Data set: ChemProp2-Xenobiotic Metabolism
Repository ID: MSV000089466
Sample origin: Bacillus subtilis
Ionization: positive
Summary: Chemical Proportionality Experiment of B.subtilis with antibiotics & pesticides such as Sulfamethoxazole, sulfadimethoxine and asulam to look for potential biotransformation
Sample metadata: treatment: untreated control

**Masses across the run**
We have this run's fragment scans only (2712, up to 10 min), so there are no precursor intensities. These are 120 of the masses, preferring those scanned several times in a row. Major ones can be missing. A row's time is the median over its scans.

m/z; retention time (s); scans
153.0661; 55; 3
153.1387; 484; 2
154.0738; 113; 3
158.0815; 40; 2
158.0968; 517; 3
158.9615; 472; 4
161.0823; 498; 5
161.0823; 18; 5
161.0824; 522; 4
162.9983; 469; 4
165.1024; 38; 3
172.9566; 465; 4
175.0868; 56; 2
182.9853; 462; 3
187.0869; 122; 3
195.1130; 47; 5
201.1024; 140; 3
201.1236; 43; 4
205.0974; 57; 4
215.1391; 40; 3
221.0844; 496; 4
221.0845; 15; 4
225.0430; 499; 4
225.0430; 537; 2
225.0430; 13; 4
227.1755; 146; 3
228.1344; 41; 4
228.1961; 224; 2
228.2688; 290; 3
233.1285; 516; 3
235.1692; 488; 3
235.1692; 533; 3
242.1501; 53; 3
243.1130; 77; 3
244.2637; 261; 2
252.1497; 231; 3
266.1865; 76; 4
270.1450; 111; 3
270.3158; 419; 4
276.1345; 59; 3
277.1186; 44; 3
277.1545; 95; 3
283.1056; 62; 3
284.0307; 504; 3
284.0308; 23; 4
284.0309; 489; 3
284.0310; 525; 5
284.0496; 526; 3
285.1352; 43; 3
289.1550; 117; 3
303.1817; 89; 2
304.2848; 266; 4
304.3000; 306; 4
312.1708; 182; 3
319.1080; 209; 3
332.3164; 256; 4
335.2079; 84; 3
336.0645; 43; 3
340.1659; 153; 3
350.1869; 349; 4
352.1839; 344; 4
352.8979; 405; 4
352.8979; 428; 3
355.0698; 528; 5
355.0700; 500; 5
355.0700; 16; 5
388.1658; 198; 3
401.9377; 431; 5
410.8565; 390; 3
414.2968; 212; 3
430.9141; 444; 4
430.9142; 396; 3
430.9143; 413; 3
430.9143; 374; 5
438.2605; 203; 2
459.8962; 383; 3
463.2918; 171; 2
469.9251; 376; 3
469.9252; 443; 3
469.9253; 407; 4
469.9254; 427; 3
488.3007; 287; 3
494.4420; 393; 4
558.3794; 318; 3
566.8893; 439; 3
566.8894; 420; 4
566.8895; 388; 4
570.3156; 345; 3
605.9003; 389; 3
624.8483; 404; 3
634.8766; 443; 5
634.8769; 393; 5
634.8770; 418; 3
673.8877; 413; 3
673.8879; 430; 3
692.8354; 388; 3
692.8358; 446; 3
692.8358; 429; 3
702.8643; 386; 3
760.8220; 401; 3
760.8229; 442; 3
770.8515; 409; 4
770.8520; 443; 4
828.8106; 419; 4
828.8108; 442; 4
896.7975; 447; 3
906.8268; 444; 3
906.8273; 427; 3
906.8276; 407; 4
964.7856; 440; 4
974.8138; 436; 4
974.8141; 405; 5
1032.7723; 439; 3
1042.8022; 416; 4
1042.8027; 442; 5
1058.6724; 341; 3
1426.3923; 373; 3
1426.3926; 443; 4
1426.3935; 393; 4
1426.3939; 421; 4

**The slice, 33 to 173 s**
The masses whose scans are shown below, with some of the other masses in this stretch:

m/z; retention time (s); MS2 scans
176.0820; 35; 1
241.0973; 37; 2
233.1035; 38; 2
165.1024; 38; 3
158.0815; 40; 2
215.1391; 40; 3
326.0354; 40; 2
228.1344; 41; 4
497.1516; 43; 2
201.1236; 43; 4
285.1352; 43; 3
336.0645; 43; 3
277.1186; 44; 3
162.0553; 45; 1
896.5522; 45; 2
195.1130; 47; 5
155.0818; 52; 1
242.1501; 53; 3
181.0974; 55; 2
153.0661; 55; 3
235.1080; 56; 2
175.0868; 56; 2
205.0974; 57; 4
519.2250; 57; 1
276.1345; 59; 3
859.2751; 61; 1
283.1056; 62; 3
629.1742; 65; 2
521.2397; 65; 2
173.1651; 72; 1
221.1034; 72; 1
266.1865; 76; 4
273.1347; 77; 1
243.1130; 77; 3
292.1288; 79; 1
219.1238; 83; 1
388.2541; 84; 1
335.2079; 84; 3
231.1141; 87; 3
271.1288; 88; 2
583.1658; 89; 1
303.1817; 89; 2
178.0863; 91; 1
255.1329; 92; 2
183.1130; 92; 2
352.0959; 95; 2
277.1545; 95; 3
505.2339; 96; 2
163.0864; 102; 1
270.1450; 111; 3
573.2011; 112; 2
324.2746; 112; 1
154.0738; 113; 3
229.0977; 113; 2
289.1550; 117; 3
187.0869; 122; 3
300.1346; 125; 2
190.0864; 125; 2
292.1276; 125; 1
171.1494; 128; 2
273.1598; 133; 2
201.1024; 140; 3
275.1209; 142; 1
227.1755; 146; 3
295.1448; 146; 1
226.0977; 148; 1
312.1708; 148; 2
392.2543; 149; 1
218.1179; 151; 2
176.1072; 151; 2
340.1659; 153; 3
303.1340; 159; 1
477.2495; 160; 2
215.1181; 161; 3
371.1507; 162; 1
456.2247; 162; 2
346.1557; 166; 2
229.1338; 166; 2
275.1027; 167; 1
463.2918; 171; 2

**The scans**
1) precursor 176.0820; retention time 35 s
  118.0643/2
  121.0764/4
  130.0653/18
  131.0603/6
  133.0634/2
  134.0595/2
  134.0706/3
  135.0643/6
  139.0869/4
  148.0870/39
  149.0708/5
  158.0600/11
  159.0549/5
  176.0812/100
The ion is C9H10N3O+. (p = 0.97).
Assigned peaks: 121.0764: C7H9N2+ (C2HNO lost); 131.0603: C8H7N2+ (CH3NO lost); 134.0595: C8H8NO+ (CH2N2 lost); 148.0870: C8H10N3+ (CO lost); 149.0708: C8H9N2O+ (HCN lost); 159.0549: C9H7N2O+ (NH3 lost); 176.0812: precursor

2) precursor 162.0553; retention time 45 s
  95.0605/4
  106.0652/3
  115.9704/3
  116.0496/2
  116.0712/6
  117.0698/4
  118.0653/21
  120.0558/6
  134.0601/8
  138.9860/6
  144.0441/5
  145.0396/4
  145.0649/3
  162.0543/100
C9H8NO2+; most likely C9H7NO2 as [M+H]+. No structure assigned. (p = 0.91).
Assigned peaks: 106.0652: C7H8N+ (C2O2 lost); 116.0496: C8H6N+ (CH2O2 lost); 118.0653: C8H8N+ (CO2 lost); 134.0601: C8H8NO+ (CO lost); 144.0441: C9H6NO+ (H2O lost); 162.0543: precursor

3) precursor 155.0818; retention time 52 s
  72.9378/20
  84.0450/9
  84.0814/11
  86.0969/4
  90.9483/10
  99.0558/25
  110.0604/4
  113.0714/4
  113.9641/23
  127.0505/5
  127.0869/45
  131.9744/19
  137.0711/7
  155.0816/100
The ion is C7H11N2O2+. (p = 0.99).
Assigned peaks: 84.0450: C4H6NO+ (C3H5NO lost); 84.0814: C5H10N+ (C2HNO2 lost); 99.0558: C4H7N2O+ (C3H4O lost); 110.0604: C6H8NO+ (CH3NO lost); 113.0714: C5H9N2O+ (C2H2O lost); 127.0505: C5H7N2O2+ (C2H4 lost); 127.0869: C6H11N2O+ (CO lost); 137.0711: C7H9N2O+ (H2O lost); 155.0816: precursor

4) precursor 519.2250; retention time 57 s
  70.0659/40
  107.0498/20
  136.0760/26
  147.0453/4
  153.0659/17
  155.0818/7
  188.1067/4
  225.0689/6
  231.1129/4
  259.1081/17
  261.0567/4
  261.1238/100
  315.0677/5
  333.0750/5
C28H31N4O6+; most likely C28H30N4O6 as [M+H]+. No structure assigned. (p = 0.90).
Assigned peaks: 70.0659: C4H8N+; 107.0498: C7H7O+; 136.0760: C8H10NO+; 147.0453: C9H7O2+; 153.0659: C7H9N2O2+; 155.0818: C7H11N2O2+; 188.1067: C12H14NO+; 231.1129: C13H15N2O2+; 259.1081: C14H15N2O3+; 261.1238: C14H17N2O3+

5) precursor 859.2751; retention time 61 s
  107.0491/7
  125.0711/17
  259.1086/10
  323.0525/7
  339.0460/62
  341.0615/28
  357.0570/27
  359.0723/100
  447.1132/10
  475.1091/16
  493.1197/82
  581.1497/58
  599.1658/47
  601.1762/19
Small ions: 125.0711 C6H9N2O+, 107.0491 C7H7O+. Formula: undetermined. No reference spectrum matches.

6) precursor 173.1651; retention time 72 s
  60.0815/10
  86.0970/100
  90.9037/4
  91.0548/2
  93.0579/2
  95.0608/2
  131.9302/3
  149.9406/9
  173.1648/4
C9H21N2O+; most likely C9H20N2O as [M+H]+. No structure assigned. (p = 0.97).
Assigned peaks: 60.0815: C3H10N+; 86.0970: C5H12N+ (C4H9NO lost); 173.1648: precursor

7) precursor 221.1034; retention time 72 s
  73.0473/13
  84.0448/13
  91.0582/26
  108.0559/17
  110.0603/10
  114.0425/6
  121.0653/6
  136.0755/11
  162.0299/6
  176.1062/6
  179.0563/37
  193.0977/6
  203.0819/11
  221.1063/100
Precursor loses C3H6 to 179.0563, C3H9N to 162.0299. Small ions: 162.0299 C7H4N3O2+, 110.0603 C6H8NO+, 108.0559 C5H6N3+, 84.0448 C4H6NO+. Possible markers: 84.0448 (glutamate or glutamine fragment). Formula: undetermined. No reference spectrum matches.

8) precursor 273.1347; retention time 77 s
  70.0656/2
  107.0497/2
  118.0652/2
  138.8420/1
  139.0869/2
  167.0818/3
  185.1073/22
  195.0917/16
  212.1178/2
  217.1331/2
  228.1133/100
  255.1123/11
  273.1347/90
Ion C14H17N4O2+; neutral C14H16N4O2, RDBE 9; structure open.
Assigned peaks: 185.1073: C12H13N2+ (C2H4N2O2 lost); 195.0917: C13H11N2+ (CH6N2O2 lost); 228.1133: C13H14N3O+ (CH3NO lost); 273.1347: precursor

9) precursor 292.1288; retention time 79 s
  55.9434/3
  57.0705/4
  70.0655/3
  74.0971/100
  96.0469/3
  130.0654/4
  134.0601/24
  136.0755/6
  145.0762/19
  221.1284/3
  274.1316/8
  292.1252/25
Small ions: 145.0762 C9H9N2+, 134.0601 C8H8NO+, 74.0971 C4H12N+. Ranked ion formulas (unconfirmed): C14H18N3O4+ 0.30. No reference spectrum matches.

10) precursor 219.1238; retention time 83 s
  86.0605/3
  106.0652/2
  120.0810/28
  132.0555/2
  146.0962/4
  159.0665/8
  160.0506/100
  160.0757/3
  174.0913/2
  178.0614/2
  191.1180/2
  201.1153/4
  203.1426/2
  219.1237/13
C11H15N4O+; most likely C11H14N4O as [M+H]+. No structure assigned. (p = 0.95).
Assigned peaks: 120.0810: C8H10N+ (C3H5N3O lost); 159.0665: C8H7N4+ (C3H8O lost); 160.0506: C8H6N3O+ (C3H9N lost); 219.1237: precursor

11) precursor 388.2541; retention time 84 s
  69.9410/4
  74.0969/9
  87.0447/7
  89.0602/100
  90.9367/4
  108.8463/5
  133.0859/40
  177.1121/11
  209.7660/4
Best structure, with high confidence: Octaethylene glycol, OCCOCCOCCOCCOCCOCCOCCOCCO (C16H34O9, [M+NH4]+). (p = 0.90).
Assigned peaks: 87.0447: C4H7O2+; 89.0602: C4H9O2+; 133.0859: C6H13O3+; 177.1121: C8H17O4+
Chance of each structure for C16H34O9 [M+NH4]+: Octaethylene glycol, OCCOCCOCCOCCOCCOCCOCCOCCO (90%); something else (10%)

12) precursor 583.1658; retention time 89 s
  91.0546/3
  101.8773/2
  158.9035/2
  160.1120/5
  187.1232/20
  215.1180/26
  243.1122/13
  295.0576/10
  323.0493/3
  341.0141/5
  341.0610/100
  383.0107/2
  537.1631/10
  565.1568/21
Precursor ion composition C26H22F3N8O5+; no structure assigned.
Assigned peaks: 160.1120: C11H14N+; 537.1631: C25H20F3N8O3+ (CH2O2 lost); 565.1568: C26H20F3N8O4+ (H2O lost)

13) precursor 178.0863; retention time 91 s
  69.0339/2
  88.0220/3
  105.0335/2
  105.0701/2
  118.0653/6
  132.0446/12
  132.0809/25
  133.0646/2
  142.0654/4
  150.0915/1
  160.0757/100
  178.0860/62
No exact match. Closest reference: N-Methylanthranilic Acid, CNc1ccccc1C(=O)O ([M+H]+ 152.0706), shifted by +26.0157 (+C2H2). That gives C10H11NO2 ([M+H]+). The scaffold is a hypothesis.
Assigned peaks: 105.0335: C7H5O+ (C3H7NO lost); 105.0701: C8H9+ (C2H3NO2 lost); 132.0446: C8H6NO+ (C2H6O lost); 132.0809: C9H10N+ (CH2O2 lost); 133.0646: C9H9O+ (CH3NO lost); 142.0654: C10H8N+ (2 H2O lost); 160.0757: C10H10NO+ (H2O lost); 178.0860: precursor

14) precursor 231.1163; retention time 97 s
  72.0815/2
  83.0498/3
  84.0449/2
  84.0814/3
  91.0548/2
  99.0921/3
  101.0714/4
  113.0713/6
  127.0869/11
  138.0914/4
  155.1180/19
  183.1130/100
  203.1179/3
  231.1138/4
The ion is C10H19N2O2S+. (p = 1.00). Likely class: Carboximidic acids and derivatives.
Assigned peaks: 101.0714: C4H9N2O+; 113.0713: C5H9N2O+; 127.0869: C6H11N2O+; 138.0914: C8H12NO+ (C2H7NOS lost); 155.1180: C8H15N2O+ (C2H4OS lost); 183.1130: C9H15N2O2+ (CH4S lost)

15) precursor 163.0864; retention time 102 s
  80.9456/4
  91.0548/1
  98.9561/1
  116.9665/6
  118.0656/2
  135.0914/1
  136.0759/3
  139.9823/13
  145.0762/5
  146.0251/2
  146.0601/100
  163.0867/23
The ion is C9H11N2O+. (p = 0.99).
Assigned peaks: 145.0762: C9H9N2+ (H2O lost); 146.0601: C9H8NO+ (NH3 lost); 163.0867: precursor

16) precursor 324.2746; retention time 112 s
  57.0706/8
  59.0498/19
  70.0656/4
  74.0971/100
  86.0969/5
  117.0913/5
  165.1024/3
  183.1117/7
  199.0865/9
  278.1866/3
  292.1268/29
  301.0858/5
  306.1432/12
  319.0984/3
Small ions: 117.0913 C6H13O2+, 86.0969 C5H12N+, 74.0971 C4H12N+. Formula: undetermined. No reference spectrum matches.

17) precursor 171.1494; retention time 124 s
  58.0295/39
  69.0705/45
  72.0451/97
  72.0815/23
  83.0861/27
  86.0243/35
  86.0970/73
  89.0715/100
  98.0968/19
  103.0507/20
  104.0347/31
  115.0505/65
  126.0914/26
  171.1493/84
C9H19N2O+; most likely C9H18N2O as [M+H]+. No structure assigned. (p = 0.87).
Assigned peaks: 58.0295: C2H4NO+; 69.0705: C5H9+; 72.0451: C3H6NO+ (C6H13N lost); 72.0815: C4H10N+ (C5H9NO lost); 83.0861: C6H11+ (C3H8N2O lost); 86.0970: C5H12N+ (C4H7NO lost); 89.0715: C3H9N2O+ (C6H10 lost); 98.0968: C6H12N+ (C3H7NO lost); 126.0914: C7H12NO+ (C2H7N lost); 171.1493: precursor
Chance of each structure for C9H18N2O [M+H]+: 3-Cyclohexyl-1,1-dimethylurea, CN(C)C(=O)NC1CCCCC1 (22%); something else (78%)

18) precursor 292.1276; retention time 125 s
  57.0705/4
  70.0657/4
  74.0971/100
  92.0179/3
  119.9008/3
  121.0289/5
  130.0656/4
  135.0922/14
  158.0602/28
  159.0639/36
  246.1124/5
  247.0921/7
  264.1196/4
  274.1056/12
Tentative composition C12H19N3NaO4+. (p = 0.66).
Assigned peaks: 57.0705: C4H9+; 74.0971: C4H12N+; 121.0289: C7H5O2+; 130.0656: C9H8N+; 135.0922: C8H11N2+; 158.0602: C10H8NO+; 159.0639: C5H12NaO4+
Chance of each structure for C12H19N3O4 [M+Na]+: NC(=O)CC(N)C(=O)N1CC2CCCC2C1C(=O)O (18%); something else (82%)

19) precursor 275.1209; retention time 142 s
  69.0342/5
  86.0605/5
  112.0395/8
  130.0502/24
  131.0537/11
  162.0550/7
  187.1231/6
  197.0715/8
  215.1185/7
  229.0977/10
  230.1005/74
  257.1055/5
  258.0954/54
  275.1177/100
Precursor loses NH3 to 258.0954, CH3NO to 230.1005. Small ions: 86.0605 C4H8NO+. Ranked ion formulas (unconfirmed): C9H20N2NaO6+ 0.12. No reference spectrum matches.

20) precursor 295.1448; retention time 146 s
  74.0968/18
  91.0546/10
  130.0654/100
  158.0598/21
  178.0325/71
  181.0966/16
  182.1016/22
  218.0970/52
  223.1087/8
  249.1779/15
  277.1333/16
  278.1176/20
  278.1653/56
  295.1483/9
The ion is C18H19N2O2+. (p = 0.97). Likely class: Indoles and derivatives.
Assigned peaks: 74.0968: C4H12N+; 91.0546: C7H7+; 130.0654: C9H8N+; 158.0598: C10H8NO+; 181.0966: C9H13N2O2+; 218.0970: C16H12N+ (C2H7NO2 lost); 277.1333: C18H17N2O+ (H2O lost); 278.1176: C18H16NO2+ (NH3 lost)

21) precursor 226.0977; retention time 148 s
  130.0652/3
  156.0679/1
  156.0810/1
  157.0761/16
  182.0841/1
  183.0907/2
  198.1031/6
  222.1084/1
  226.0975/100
C13H12N3O+; most likely C13H11N3O as [M+H]+. No structure assigned. (p = 0.93).
Assigned peaks: 130.0652: C9H8N+ (C4H4N2O lost); 156.0810: C11H10N+ (C2H2N2O lost); 157.0761: C10H9N2+ (C3H3NO lost); 198.1031: C12H12N3+ (CO lost); 226.0975: precursor
Chance of each structure for C13H11N3O [M+H]+: 5-[(Z)-indol-3-ylidenemethyl]-2-methyl-1H-imidazol-4-ol, Cc1nc(O)c(C=C2C=Nc3ccccc32)[nH]1 (48%); 5-(indol-2-ylidenemethyl)-2-methyl-1H-imidazol-4-ol, Cc1nc(O)c(C=C2C=c3ccccc3=N2)[nH]1 (18%); something else (34%)

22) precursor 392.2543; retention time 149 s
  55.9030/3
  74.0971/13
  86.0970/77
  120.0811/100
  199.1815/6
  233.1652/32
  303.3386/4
[M+H]+ of C21H33N3O4; a weak lead is Phe-Leu-Leu, CC(C)CC(NC(=O)C(CC(C)C)NC(=O)C(N)Cc1ccccc1)C(=O)O or something close to it. (p = 0.53).
Assigned peaks: 74.0971: C4H12N+; 86.0970: C5H12N+; 120.0811: C8H10N+; 199.1815: C11H23N2O+; 233.1652: C14H21N2O+

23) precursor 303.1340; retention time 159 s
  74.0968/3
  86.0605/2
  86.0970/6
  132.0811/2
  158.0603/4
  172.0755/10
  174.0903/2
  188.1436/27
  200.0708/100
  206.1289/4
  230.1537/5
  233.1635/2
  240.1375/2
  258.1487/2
C16H19N2O4+; most likely C16H18N2O4 as [M+H]+. No structure assigned. (p = 0.80).
Assigned peaks: 86.0970: C5H12N+; 172.0755: C11H10NO+; 188.1436: C13H18N+; 200.0708: C12H10NO2+

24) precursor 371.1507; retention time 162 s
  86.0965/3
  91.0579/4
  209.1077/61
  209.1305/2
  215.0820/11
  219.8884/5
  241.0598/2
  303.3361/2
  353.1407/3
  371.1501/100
Tentative composition C22H19N4O2+. (p = 0.58).
Assigned peaks: 209.1077: C14H13N2+; 215.0820: C12H11N2O2+; 353.1407: C22H17N4O+ (H2O lost); 371.1501: precursor

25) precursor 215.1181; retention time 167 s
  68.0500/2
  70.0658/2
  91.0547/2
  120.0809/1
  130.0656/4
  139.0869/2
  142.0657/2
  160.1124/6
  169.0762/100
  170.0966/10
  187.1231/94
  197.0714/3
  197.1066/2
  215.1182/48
The ion is C13H15N2O+. (p = 0.98).
Assigned peaks: 160.1124: C11H14N+ (C2HNO lost); 169.0762: C11H9N2+ (C2H6O lost); 170.0966: C12H12N+ (CH3NO lost); 187.1231: C12H15N2+ (CO lost); 215.1182: precursor

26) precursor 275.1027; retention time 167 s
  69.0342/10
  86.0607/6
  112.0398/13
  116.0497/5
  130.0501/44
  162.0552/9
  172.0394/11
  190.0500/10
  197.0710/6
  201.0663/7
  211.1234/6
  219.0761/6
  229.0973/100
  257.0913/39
C14H15N2O4+; most likely C14H14N2O4 as [M+H]+. No structure assigned. (p = 0.97).
Assigned peaks: 69.0342: C4H5O+; 86.0607: C4H8NO+; 112.0398: C5H6NO2+; 116.0497: C8H6N+; 130.0501: C5H8NO3+; 162.0552: C9H8NO2+; 172.0394: C10H6NO2+; 190.0500: C10H8NO3+ (C4H7NO lost); 197.0710: C12H9N2O+ (C2H6O3 lost); 201.0663: C11H9N2O2+ (C3H6O2 lost); 219.0761: C11H11N2O3+ (C3H4O lost); 229.0973: C13H13N2O2+ (CH2O2 lost)

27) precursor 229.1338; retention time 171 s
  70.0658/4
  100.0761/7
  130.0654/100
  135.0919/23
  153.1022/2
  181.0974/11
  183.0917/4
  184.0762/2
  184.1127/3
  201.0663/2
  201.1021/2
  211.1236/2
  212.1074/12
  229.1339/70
The ion is C14H17N2O+. (p = 1.00). Likely class: Indoles and derivatives.
Assigned peaks: 100.0761: C5H10NO+; 130.0654: C9H8N+ (C5H9NO lost); 135.0919: C8H11N2+ (C6H6O lost); 212.1074: C14H14NO+ (NH3 lost); 229.1339: precursor

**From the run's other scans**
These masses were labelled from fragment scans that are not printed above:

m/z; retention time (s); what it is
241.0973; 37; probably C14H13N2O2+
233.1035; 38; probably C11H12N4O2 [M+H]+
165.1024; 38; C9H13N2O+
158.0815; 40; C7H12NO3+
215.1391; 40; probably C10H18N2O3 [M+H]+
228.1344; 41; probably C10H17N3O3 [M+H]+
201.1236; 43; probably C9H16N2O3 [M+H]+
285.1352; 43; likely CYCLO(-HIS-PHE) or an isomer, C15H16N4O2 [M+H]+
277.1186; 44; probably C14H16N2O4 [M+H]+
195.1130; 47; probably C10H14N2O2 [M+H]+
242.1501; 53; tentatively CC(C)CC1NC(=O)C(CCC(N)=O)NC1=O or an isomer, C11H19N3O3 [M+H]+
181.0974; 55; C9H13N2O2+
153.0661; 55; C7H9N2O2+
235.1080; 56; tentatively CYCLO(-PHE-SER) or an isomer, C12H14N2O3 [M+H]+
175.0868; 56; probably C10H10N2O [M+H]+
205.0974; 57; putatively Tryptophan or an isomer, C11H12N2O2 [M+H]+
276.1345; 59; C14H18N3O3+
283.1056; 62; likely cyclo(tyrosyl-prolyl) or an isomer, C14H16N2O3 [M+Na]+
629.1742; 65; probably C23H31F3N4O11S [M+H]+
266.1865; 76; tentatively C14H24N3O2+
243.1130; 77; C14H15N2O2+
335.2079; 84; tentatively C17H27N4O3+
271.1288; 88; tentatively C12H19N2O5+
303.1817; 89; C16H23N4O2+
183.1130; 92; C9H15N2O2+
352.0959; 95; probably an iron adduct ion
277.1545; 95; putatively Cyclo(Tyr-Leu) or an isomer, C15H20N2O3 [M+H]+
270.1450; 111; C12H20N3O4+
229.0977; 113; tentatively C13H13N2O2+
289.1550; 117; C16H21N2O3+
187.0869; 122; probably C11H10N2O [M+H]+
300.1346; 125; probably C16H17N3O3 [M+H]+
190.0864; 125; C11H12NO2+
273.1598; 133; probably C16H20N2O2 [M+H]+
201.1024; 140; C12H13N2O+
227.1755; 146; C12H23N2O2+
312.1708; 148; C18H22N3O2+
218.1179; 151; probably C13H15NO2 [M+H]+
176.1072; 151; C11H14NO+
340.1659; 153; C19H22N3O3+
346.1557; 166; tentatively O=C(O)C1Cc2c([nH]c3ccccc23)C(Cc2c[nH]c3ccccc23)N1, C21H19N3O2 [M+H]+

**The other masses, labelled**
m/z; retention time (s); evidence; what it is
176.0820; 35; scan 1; C9H10N3O+
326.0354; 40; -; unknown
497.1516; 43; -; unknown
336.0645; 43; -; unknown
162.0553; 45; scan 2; probably C9H7NO2 [M+H]+
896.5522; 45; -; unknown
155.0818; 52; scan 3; C7H11N2O2+
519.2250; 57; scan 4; probably C28H30N4O6 [M+H]+
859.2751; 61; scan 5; unknown
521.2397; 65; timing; probably [2M+H]+ of the molecule that gives 283.1056 (likely cyclo(tyrosyl-prolyl) or an isomer)
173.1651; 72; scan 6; probably C9H20N2O [M+H]+
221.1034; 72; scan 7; unknown
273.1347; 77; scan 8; C14H17N4O2+
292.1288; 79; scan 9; unknown
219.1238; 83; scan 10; probably C11H14N4O [M+H]+
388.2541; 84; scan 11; Octaethylene glycol, C16H34O9 [M+NH4]+, usually a lab contaminant
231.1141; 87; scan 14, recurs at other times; C10H19N2O2S+ (perhaps background, or a peak's tail)
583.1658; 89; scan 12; C26H22F3N8O5+
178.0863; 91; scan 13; probably C10H11NO2 [M+H]+
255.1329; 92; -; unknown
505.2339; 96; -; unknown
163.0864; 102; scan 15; C9H11N2O+
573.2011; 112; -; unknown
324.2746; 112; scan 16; unknown
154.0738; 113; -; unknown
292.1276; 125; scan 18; tentatively C12H19N3NaO4+
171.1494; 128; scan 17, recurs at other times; probably C9H18N2O [M+H]+ (perhaps background, or a peak's tail)
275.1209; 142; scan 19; unknown
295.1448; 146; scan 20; C18H19N2O2+
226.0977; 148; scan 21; probably C13H11N3O [M+H]+
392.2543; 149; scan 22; tentatively Phe-Leu-Leu or an isomer, C21H33N3O4 [M+H]+
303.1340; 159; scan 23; probably C16H18N2O4 [M+H]+
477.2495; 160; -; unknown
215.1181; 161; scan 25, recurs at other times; C13H15N2O+ (perhaps background, or a peak's tail)
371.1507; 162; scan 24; tentatively C22H19N4O2+
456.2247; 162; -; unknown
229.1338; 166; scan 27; C14H17N2O+
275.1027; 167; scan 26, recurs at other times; probably C14H14N2O4 [M+H]+ (perhaps background, or a peak's tail)
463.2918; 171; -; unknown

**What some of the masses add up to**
- At 62 s, 2 masses probably come from one molecule, likely cyclo(tyrosyl-prolyl) or an isomer (C14H16N2O3): 283.1056 [M+Na]+ and 521.2397 [2M+H]+.